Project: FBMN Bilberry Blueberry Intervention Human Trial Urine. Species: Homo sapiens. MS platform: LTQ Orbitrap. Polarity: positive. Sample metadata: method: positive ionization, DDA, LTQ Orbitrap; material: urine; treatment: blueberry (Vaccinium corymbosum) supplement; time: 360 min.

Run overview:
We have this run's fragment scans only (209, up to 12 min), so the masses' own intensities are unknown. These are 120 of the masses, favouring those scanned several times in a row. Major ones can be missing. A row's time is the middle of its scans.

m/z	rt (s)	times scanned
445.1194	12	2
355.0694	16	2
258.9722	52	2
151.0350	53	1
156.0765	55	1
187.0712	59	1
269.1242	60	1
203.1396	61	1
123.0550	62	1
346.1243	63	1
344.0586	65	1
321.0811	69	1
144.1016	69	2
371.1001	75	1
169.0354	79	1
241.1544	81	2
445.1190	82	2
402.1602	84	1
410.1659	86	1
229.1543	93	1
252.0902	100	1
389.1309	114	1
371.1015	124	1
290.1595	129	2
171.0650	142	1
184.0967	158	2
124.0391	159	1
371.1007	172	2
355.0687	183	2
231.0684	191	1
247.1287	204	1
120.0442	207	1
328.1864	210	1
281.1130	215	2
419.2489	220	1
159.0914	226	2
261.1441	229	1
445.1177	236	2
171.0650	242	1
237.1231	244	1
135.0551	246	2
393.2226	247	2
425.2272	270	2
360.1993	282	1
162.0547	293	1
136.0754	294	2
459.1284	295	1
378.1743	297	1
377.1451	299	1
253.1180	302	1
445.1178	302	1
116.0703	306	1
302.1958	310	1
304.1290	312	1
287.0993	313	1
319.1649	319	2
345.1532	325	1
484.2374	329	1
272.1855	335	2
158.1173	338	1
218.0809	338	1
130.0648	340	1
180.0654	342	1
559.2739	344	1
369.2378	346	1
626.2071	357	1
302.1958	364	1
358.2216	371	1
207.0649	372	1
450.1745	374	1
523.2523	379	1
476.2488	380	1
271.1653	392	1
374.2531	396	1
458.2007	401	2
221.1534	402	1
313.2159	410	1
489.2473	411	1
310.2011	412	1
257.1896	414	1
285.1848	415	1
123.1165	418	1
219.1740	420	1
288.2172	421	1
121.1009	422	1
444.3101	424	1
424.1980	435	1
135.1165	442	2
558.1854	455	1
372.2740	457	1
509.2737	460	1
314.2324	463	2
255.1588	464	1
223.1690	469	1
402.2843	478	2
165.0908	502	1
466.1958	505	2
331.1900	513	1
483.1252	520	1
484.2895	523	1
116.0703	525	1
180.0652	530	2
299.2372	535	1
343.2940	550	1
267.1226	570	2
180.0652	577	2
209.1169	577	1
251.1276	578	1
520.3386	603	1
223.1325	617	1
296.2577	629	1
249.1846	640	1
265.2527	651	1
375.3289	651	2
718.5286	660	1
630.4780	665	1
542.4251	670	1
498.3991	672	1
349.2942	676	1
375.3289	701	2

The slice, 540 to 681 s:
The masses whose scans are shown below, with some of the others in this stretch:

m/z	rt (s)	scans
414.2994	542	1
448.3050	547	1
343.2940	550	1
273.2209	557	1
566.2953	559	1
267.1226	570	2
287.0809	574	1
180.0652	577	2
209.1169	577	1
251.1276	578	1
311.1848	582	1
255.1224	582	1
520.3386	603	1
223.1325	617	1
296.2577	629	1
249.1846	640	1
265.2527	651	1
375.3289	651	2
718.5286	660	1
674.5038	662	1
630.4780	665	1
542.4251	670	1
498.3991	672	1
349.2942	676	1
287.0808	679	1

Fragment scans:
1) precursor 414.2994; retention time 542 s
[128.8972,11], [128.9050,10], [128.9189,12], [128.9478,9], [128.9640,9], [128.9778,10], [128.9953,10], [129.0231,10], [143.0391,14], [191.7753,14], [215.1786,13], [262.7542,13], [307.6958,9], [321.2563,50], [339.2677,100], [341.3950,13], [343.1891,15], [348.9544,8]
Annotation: Ion formula C26H40NO3+; adduct and structure open. Likely class: Steroids and steroid derivatives.

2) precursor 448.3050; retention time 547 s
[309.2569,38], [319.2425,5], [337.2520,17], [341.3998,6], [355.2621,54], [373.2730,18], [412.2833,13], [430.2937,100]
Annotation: Ion formula C26H42NO5+; adduct and structure open. Likely class: Steroids and steroid derivatives.

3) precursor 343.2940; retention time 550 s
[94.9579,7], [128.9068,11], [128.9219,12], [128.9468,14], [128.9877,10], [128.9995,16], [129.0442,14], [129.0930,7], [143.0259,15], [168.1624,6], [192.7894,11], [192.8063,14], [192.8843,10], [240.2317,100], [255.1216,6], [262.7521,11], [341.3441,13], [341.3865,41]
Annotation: Tentative composition C19H39N2O3+. A better scan would help confirm this. Some main peaks are unassigned, so the spectrum may be mixed.

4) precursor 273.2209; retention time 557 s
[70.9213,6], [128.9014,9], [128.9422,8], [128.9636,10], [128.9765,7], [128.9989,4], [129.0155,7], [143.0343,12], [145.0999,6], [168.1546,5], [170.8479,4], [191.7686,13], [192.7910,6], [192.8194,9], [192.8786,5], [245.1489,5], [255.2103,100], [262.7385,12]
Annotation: Assigned ions: 255.2103 C19H27+, 145.0999 C11H13+. Ion formula C19H29O+; adduct and structure open.
Structure candidates, most likely first:
Dihydrotestosterone, CC12CCC3C(CCC4CC(=O)CCC43C)C1CCC2O as [M+H-H2O]+ (0.22)
CC12CCC3C(CC=C4CCCCC43C)C1CCC2=O as [M+H]+ (0.03)
not listed (0.75)

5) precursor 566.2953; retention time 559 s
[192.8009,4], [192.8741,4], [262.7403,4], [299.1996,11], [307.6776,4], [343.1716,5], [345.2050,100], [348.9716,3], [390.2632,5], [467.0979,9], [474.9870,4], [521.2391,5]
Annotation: Tentative composition C29H44NO10+.

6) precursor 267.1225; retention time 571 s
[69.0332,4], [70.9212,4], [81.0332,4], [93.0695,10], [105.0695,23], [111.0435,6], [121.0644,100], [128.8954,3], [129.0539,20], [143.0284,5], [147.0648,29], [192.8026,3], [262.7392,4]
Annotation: Fragments: 147.0648 C6H11O4+, 121.0644 C8H9O+, 105.0695 C8H9+. Ion formula C14H19O5+; adduct and structure open.

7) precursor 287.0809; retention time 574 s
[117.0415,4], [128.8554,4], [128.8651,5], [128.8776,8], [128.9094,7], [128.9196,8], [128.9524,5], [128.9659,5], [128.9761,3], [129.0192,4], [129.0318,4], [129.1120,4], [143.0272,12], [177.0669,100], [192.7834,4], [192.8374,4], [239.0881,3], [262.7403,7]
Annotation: Tentative composition C9H21O6P2+.
Structure candidates for C9H20O6P2 [M+H]+, most likely first:
CCC1(COP(C)(=O)OC)COP(C)(=O)OC1 (0.38)
not listed (0.62)

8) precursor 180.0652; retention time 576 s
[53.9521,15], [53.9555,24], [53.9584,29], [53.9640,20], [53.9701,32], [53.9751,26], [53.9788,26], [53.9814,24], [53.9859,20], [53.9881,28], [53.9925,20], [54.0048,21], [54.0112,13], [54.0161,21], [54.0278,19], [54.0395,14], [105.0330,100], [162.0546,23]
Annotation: Ion formula C9H10NO3+; adduct and structure open. A better scan would help confirm this. Some main peaks are unassigned, so the spectrum may be mixed.

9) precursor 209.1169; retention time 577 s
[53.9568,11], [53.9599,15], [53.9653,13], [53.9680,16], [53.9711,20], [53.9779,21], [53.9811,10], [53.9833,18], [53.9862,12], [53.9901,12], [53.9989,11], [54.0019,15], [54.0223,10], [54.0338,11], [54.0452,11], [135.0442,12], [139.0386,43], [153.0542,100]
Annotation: Ion formula C12H17O3+; adduct and structure open. Some main peaks are unassigned, so the spectrum may be mixed.

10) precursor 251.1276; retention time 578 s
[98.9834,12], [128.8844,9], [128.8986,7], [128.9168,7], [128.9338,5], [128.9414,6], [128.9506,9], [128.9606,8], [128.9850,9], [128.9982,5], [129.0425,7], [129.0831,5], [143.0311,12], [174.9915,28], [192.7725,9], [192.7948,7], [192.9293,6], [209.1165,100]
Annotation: Tentative composition C14H19O4+.

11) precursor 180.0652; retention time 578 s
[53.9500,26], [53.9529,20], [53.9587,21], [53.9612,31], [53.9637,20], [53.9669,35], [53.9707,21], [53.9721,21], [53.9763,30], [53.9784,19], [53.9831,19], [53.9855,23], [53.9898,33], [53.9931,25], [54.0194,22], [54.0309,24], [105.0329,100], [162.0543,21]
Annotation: Ion formula C9H10NO3+; adduct and structure open. A better scan would help confirm this. Some main peaks are unassigned, so the spectrum may be mixed.

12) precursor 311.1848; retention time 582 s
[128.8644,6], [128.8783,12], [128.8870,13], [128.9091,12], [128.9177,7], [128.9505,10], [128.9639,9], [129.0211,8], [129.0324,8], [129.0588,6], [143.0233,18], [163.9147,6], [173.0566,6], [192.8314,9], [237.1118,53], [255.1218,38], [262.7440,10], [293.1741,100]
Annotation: Likely formula C17H26O5 ([M+H]+, ion C17H27O5+). A better scan would help confirm this.

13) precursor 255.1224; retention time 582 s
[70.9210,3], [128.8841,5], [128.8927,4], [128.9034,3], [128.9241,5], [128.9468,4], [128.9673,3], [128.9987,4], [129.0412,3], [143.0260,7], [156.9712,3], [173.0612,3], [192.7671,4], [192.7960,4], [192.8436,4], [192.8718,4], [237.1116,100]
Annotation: Tentative composition C13H19O5+. This ion alone may not settle the call.

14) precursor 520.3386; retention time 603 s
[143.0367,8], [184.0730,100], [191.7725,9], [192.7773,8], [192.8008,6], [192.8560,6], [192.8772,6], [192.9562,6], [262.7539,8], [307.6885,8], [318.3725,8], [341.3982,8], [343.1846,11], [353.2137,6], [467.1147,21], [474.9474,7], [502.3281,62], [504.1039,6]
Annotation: Likely formula C26H50NO7P ([M+H]+, ion C26H51NO7P+). Likely class: Glycerophospholipids.

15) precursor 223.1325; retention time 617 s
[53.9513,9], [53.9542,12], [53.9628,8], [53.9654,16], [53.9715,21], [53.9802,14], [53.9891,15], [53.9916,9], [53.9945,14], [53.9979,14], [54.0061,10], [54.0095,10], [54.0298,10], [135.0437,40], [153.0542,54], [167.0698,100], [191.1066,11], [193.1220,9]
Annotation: Peaks explained: 167.0698 C9H11O3+, 153.0542 C8H9O3+. Ion formula C13H19O3+; adduct and structure open.

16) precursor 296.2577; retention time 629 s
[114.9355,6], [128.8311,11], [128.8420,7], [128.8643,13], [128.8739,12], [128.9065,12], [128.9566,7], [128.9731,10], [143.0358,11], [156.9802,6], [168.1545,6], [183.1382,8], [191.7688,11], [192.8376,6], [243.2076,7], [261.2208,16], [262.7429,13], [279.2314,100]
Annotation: Fragments: 279.2314 C18H31O2+, 261.2208 C18H29O+, 183.1382 C11H19O2+. Ion formula C18H34NO2+; adduct and structure open.

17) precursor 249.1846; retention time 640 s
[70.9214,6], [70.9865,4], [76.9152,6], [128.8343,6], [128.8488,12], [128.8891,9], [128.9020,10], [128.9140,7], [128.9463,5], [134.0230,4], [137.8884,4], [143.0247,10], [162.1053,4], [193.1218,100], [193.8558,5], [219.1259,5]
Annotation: Likely formula C16H24O2 ([M+H]+, ion C16H25O2+).

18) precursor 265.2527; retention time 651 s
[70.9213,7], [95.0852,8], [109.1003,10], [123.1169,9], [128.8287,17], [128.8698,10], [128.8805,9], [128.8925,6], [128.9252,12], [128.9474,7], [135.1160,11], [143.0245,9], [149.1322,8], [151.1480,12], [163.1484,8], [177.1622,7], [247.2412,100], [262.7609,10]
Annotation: Assigned ions: 247.2412 C18H31+, 151.1480 C11H19+, 135.1160 C10H15+, 109.1003 C8H13+. Ion formula C18H33O+; adduct and structure open.

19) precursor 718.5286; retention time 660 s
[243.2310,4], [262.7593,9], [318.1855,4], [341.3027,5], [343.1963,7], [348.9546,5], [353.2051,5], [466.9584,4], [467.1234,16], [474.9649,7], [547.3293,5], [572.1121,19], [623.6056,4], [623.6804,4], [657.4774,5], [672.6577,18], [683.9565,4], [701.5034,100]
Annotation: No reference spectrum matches. Ranked ion formulas (unconfirmed): C48H68N3O2+ 0.55.

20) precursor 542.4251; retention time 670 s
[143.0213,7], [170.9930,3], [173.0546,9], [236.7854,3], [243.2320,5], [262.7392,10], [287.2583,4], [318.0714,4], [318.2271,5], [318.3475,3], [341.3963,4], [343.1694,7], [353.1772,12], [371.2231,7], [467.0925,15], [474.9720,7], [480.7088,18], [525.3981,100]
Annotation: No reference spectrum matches. No confident formula. Neutral losses: NH3 to 525.3981.

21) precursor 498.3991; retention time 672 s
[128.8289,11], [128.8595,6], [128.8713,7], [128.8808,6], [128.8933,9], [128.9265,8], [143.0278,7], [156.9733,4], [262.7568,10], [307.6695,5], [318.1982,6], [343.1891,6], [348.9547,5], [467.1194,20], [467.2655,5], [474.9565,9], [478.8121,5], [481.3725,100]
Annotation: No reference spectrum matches. No confident formula. Neutral losses: NH3 to 481.3725.

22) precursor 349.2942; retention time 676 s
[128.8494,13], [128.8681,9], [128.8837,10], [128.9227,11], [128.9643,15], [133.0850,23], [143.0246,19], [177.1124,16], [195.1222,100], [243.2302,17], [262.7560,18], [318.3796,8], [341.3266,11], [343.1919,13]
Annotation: Tentatively 2-[2-[2-(2-undecoxyethoxy)ethoxy]ethoxy]ethanol, CCCCCCCCCCCOCCOCCOCCOCCO or a related isomer (C19H40O5, [M+H]+). Likely class: Organooxygen compounds.
Structure candidates for C19H40O5 [M+H]+, most likely first:
2-[2-[2-(2-undecoxyethoxy)ethoxy]ethoxy]ethanol, CCCCCCCCCCCOCCOCCOCCOCCO (0.37)
2-[2-[2-(2-undecan-5-yloxyethoxy)ethoxy]ethoxy]ethanol, CCCCCCC(CCCC)OCCOCCOCCOCCO (0.03)
not listed (0.60)

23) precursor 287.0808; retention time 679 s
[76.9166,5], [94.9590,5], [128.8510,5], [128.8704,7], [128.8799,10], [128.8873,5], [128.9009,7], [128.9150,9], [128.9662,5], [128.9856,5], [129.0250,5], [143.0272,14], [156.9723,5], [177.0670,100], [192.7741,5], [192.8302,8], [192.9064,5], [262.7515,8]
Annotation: Tentative composition C9H21O6P2+.
Structure candidates for C9H20O6P2 [M+H]+, most likely first:
CCC1(COP(C)(=O)OC)COP(C)(=O)OC1 (0.38)
not listed (0.62)

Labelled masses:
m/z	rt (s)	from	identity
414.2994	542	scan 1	C26H40NO3+
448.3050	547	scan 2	C26H42NO5+
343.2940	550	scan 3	tentatively C19H39N2O3+ (the spectrum may be mixed)
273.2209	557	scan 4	C19H29O+
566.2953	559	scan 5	tentatively C29H44NO10+
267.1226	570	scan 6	C14H19O5+
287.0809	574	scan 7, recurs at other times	tentatively C9H21O6P2+ (perhaps background, or a peak's tail)
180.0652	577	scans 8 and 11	probably C9H10NO3+ (the spectrum may be mixed)
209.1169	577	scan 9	probably C12H17O3+ (the spectrum may be mixed)
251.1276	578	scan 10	tentatively C14H19O4+
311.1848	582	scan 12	probably C17H26O5 [M+H]+
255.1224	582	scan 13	tentatively C13H19O5+
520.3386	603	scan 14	probably C26H50NO7P [M+H]+
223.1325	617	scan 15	C13H19O3+
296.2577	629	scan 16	C18H34NO2+
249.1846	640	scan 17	probably C16H24O2 [M+H]+
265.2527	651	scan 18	C18H33O+
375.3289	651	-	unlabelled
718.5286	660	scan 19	unlabelled
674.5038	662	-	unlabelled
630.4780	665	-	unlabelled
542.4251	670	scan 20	unlabelled
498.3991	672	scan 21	unlabelled
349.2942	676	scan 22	tentatively 2-[2-[2-(2-undecoxyethoxy)ethoxy]ethoxy]ethanol or an isomer, C19H40O5 [M+H]+, usually a lab contaminant
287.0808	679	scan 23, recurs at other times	tentatively C9H21O6P2+ (perhaps background, or a peak's tail)